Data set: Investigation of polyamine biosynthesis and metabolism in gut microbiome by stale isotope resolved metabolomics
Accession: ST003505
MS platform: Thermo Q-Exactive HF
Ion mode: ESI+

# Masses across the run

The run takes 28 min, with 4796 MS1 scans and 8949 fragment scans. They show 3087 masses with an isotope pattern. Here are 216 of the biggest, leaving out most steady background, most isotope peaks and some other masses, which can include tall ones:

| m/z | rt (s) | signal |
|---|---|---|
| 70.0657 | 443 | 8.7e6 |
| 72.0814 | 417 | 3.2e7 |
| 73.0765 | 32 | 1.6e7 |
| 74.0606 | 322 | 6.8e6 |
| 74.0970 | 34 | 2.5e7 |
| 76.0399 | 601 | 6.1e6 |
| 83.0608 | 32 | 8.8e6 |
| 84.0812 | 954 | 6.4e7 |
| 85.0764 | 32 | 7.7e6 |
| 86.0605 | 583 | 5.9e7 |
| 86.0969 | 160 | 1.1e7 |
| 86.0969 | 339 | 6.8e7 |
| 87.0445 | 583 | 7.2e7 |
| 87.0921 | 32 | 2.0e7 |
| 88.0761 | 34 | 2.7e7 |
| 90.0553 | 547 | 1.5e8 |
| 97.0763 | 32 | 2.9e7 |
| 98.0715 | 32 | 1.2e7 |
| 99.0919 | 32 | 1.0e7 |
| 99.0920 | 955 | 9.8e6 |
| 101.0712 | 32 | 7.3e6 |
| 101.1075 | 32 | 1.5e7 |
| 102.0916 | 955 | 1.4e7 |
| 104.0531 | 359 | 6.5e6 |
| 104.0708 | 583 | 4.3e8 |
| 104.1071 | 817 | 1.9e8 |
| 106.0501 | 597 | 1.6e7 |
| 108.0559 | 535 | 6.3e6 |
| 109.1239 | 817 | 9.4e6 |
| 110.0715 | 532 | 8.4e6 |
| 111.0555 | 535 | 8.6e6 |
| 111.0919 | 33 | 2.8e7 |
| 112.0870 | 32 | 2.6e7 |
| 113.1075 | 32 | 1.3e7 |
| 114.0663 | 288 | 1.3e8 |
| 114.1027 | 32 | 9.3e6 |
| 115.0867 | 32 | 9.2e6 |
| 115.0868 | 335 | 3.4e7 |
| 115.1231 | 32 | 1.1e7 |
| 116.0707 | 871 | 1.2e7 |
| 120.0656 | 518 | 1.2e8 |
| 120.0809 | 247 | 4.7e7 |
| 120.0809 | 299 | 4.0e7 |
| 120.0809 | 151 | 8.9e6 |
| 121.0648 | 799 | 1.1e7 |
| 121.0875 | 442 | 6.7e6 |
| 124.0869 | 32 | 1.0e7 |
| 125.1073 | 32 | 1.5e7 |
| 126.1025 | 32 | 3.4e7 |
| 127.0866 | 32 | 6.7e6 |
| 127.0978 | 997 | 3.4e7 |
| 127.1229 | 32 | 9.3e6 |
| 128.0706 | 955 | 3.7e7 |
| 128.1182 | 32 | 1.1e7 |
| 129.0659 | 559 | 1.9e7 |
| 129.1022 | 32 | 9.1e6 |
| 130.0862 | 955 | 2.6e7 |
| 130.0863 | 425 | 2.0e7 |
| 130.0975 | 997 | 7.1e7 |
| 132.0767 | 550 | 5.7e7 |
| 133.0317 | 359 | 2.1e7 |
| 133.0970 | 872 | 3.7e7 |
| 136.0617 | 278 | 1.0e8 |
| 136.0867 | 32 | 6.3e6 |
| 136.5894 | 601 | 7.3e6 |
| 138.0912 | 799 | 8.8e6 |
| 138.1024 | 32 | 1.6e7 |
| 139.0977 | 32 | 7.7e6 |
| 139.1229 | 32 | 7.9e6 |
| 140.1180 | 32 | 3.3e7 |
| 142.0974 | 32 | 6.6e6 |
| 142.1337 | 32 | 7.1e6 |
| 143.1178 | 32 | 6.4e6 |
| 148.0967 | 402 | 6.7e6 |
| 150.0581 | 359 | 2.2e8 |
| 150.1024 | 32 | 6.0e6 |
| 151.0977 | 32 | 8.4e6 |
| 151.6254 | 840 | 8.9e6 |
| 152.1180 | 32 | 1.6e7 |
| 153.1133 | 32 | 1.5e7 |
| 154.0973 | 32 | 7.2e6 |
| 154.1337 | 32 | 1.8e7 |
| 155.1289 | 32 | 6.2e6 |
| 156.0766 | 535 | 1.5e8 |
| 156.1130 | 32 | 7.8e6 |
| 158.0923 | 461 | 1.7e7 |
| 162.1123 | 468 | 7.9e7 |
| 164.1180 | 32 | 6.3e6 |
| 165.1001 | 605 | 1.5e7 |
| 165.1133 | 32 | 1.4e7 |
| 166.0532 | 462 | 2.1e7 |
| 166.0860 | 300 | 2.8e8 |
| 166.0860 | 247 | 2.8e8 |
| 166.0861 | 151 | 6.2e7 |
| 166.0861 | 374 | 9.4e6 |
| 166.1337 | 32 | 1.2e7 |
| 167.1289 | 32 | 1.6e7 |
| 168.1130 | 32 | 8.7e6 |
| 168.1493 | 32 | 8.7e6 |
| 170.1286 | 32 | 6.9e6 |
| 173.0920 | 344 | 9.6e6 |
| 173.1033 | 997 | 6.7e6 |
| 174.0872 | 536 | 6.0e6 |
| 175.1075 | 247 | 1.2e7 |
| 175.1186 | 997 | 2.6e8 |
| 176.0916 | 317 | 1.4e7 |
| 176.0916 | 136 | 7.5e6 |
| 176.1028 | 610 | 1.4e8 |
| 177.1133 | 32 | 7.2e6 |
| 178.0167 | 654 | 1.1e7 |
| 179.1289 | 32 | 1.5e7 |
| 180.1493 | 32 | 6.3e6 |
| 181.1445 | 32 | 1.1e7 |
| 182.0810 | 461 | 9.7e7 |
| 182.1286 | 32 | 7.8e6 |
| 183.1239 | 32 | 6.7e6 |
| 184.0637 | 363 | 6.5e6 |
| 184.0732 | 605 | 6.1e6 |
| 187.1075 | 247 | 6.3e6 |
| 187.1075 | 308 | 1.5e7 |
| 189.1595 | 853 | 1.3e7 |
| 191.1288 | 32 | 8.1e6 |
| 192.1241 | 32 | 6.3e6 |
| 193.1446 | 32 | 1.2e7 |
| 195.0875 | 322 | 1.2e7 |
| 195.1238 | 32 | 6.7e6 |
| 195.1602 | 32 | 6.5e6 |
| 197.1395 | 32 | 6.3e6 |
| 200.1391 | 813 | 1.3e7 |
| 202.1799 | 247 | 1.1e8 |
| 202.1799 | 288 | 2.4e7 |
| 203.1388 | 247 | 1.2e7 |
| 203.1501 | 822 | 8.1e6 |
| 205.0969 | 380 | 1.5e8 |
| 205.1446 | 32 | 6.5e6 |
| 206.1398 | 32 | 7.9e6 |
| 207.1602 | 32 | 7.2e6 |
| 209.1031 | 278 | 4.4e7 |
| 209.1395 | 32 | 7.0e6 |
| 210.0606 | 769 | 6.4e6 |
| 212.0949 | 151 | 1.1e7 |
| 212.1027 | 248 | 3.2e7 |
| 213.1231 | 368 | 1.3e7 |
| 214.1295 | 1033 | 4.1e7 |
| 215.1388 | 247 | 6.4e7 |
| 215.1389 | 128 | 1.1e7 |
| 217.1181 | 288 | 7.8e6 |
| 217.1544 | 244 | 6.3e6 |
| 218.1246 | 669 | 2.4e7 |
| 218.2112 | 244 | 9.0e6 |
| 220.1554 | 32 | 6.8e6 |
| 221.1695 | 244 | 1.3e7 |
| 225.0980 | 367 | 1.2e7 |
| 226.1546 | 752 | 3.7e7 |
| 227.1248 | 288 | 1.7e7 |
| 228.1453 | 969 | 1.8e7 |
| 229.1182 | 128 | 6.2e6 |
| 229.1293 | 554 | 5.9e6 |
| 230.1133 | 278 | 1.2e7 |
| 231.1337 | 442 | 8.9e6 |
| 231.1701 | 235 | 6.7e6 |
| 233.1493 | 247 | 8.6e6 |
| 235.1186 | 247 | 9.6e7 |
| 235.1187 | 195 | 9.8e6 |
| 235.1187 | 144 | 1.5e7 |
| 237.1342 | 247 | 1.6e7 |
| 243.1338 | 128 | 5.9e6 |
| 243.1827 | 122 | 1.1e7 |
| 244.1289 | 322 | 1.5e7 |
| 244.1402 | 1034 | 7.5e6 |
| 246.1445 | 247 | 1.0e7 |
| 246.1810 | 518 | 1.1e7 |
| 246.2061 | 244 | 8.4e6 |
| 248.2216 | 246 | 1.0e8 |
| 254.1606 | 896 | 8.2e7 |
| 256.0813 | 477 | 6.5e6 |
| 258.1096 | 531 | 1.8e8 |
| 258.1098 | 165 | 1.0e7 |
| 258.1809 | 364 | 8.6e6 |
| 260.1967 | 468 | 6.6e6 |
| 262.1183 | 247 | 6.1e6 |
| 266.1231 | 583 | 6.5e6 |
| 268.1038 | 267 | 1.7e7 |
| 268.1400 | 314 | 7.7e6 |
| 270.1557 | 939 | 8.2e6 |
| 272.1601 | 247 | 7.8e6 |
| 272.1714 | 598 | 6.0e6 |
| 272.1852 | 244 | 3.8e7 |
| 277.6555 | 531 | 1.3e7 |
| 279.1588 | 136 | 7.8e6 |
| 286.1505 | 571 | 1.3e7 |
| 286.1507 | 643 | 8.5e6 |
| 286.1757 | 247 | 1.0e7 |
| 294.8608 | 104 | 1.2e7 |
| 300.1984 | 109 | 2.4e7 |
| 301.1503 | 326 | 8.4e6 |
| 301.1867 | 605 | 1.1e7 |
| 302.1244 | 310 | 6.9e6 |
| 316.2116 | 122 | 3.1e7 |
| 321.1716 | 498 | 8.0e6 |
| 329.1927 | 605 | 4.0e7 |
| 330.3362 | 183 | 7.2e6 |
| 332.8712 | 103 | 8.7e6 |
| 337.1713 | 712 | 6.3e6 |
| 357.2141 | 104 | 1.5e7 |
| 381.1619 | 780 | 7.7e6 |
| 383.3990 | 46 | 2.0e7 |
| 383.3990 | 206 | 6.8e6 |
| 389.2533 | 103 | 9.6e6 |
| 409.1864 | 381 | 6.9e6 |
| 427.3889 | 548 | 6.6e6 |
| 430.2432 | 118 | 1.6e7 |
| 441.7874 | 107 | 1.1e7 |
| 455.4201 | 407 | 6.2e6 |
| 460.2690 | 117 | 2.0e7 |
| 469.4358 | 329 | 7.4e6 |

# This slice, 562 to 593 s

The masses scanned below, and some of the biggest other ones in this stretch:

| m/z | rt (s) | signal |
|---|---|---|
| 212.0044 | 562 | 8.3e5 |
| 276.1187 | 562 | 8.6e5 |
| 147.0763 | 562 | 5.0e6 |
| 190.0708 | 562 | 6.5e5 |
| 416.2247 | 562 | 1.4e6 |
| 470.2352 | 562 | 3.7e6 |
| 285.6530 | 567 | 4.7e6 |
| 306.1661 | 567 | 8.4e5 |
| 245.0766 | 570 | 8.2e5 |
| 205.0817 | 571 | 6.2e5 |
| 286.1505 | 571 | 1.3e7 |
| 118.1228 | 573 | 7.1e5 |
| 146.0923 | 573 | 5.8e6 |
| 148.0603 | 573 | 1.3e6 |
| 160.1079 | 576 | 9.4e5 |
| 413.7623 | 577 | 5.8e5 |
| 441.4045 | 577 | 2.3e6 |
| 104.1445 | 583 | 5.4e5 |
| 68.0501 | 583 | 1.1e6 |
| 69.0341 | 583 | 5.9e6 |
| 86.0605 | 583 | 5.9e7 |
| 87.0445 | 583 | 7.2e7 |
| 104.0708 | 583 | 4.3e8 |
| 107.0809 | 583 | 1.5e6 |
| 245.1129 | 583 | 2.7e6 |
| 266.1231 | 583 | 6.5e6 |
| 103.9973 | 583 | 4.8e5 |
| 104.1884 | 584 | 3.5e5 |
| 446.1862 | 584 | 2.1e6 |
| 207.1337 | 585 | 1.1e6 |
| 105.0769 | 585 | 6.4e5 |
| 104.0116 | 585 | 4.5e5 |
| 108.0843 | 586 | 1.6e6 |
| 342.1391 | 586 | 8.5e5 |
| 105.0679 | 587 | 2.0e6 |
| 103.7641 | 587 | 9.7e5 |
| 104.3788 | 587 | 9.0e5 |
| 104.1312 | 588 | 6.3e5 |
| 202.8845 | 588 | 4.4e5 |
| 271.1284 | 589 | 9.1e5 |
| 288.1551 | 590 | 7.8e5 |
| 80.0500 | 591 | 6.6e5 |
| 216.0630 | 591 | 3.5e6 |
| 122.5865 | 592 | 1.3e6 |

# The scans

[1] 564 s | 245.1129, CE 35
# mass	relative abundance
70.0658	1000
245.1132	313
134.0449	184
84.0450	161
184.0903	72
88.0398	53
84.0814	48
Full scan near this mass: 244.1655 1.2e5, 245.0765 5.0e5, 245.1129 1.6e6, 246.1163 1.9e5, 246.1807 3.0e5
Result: Tentatively Prolylglutamic acid, O=C(O)CCC(NC(=O)C1CCCN1)C(=O)O or a related isomer (C10H16N2O5, [M+H]+). (p = 0.53)

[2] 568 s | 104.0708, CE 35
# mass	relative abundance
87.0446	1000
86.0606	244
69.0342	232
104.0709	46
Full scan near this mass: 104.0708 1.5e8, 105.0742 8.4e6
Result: The ion is C4H10NO2+. (p = 1.00)

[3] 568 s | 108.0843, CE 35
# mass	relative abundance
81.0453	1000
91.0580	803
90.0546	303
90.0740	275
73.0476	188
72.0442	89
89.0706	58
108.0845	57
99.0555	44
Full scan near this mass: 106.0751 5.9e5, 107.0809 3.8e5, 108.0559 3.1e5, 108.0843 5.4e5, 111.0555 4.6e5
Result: Mass differences fit NH3 to 91.0580, H2O to 90.0740, H2O + NH3 to 73.0476. No confident formula. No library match.

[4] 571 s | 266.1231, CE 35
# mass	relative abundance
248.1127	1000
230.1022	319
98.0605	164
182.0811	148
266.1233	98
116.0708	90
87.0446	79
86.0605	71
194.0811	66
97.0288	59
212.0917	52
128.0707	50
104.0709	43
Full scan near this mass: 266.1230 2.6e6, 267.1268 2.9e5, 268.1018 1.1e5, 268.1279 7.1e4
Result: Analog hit: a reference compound | O=CC(NCC(O)CO)C(O)C(O)C(O)CO | [M+H]+ | delta +12.0000 | +C. Ion C10H20NO7+, neutral C10H19NO7. The link is tentative.

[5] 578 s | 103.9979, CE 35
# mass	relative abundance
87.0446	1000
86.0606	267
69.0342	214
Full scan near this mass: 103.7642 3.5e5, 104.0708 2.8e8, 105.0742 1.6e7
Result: No confident formula. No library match.

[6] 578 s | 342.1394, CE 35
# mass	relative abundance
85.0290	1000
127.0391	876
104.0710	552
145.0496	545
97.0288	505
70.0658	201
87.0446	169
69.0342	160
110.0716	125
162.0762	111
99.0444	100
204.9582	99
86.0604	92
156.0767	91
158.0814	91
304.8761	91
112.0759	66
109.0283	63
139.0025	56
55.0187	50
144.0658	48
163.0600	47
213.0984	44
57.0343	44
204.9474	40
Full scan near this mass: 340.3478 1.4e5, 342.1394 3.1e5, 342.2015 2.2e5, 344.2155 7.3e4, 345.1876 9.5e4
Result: The ion is C12H24NO10+. (p = 0.99) Likely class: Organooxygen compounds.

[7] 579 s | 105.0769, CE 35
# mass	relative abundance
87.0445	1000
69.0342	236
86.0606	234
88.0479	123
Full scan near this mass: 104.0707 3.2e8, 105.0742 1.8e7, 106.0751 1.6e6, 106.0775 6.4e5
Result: No confident formula. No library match.

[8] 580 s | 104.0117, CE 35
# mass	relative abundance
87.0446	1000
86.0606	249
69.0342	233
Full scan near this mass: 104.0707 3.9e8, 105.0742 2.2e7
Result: No confident formula. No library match. The spectrum may be mixed.

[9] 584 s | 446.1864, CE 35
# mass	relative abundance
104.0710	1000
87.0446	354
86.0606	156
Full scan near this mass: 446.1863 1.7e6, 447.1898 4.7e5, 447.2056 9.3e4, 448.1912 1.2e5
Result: Small ions: 104.0710 C4H10NO2+, 87.0446 C4H7O2+, 86.0606 C4H8NO+. Ranked ion formulas (unconfirmed): C29H24N3O2+ 0.24. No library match.

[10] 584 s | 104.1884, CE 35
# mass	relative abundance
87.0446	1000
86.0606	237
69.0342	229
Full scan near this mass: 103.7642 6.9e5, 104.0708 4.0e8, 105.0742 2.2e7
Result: No confident formula. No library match. The spectrum may be mixed.

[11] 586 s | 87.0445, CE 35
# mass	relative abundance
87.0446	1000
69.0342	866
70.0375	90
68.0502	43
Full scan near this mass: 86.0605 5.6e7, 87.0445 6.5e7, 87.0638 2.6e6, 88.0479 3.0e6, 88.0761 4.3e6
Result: This mass peaks at the same time as that of scan 2, and the two masses fit one molecule, C4H9NO2, as [M+H]+ there and [M+H-NH3]+ here. So this ion is probably C4H7O2+.

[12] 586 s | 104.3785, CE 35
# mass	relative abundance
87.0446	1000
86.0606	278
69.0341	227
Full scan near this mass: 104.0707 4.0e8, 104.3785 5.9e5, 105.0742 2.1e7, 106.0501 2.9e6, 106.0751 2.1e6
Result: No confident formula. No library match. The spectrum may be mixed.

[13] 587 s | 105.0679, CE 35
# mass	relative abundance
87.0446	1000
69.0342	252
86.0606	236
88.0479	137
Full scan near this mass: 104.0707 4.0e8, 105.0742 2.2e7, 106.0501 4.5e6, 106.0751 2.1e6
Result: No confident formula. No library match. The spectrum may be mixed.

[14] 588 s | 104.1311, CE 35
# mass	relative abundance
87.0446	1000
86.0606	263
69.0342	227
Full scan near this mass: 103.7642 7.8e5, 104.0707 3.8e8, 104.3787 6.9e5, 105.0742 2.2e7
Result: No confident formula. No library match. The spectrum may be mixed.

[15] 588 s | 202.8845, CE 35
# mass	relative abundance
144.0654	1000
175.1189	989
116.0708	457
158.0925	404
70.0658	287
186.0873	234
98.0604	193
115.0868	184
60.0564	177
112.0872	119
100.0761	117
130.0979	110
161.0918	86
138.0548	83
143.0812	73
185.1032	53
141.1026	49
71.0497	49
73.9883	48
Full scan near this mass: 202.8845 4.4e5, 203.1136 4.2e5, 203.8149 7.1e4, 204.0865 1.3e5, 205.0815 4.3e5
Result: No confident formula. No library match.

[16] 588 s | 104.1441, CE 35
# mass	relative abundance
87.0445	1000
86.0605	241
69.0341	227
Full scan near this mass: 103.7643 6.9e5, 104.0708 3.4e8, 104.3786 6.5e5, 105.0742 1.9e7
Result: No confident formula. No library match. The spectrum may be mixed.

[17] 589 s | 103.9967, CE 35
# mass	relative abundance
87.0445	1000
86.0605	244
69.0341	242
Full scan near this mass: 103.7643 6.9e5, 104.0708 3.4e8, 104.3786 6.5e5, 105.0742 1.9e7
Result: No confident formula. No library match. The spectrum may be mixed.

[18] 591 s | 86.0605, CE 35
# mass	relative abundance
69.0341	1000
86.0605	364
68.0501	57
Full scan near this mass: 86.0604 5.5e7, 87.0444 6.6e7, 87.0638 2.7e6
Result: This mass peaks at the same time as that of scan 2, and together they fit one molecule, C4H9NO2, as [M+H]+ there and [M+H-H2O]+ here. So this ion is probably C4H8NO+.

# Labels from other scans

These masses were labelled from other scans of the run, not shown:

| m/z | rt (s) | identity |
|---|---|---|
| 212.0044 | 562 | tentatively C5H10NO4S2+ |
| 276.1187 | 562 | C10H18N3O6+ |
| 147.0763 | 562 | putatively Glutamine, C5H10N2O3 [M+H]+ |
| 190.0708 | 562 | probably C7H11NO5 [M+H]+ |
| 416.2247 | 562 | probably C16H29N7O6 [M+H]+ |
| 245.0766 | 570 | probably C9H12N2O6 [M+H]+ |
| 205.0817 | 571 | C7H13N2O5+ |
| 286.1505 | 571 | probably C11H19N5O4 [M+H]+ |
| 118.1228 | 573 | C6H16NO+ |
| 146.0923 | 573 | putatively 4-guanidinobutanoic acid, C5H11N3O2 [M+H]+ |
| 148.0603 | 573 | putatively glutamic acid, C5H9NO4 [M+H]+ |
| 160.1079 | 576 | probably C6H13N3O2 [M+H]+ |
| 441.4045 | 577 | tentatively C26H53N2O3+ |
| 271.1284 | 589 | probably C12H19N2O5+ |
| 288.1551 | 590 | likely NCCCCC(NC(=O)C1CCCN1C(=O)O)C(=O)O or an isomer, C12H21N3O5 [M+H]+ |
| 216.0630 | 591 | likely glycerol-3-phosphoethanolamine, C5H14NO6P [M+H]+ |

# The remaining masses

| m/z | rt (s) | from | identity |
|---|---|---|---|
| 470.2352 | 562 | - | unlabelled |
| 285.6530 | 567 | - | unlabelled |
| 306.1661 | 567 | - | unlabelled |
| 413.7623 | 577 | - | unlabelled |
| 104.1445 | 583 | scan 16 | unlabelled |
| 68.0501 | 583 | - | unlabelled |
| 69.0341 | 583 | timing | probably an in-source fragment of the molecule that gives 104.0708 (C4H9NO2) |
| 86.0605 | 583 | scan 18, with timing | probably [M+H-H2O]+ of the molecule that gives 104.0708 (C4H9NO2) |
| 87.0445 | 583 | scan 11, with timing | probably [M+H-NH3]+ of the molecule that gives 104.0708 (C4H9NO2) |
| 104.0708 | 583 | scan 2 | C4H10NO2+, which with 86.0605, 207.1337, 87.0445 and 69.0341 fits [M+H]+ of C4H9NO2 |
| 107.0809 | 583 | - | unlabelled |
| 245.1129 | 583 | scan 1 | tentatively Prolylglutamic acid or an isomer, C10H16N2O5 [M+H]+ |
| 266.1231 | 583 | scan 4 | probably C10H19NO7 [M+H]+ |
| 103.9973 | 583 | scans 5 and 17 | unlabelled |
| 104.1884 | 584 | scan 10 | unlabelled |
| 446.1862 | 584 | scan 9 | unlabelled |
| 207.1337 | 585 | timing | probably [2M+H]+ of the molecule that gives 104.0708 (C4H9NO2) |
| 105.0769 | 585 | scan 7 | unlabelled |
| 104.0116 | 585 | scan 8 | unlabelled |
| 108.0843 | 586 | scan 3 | unlabelled |
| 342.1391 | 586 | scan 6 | C12H24NO10+ |
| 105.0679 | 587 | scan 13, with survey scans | probably an isotope peak of 104.0708 |
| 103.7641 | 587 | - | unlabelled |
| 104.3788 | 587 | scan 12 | unlabelled |
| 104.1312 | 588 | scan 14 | unlabelled |
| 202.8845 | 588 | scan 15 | unlabelled |
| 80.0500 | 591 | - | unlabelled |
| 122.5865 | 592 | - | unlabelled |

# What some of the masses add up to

- At 583 s, 5 masses probably come from one molecule, C4H9NO2: 104.0708 [M+H]+, 86.0605 [M+H-H2O]+, 207.1337 [2M+H]+, 87.0445 [M+H-NH3]+ and 69.0341 fragment.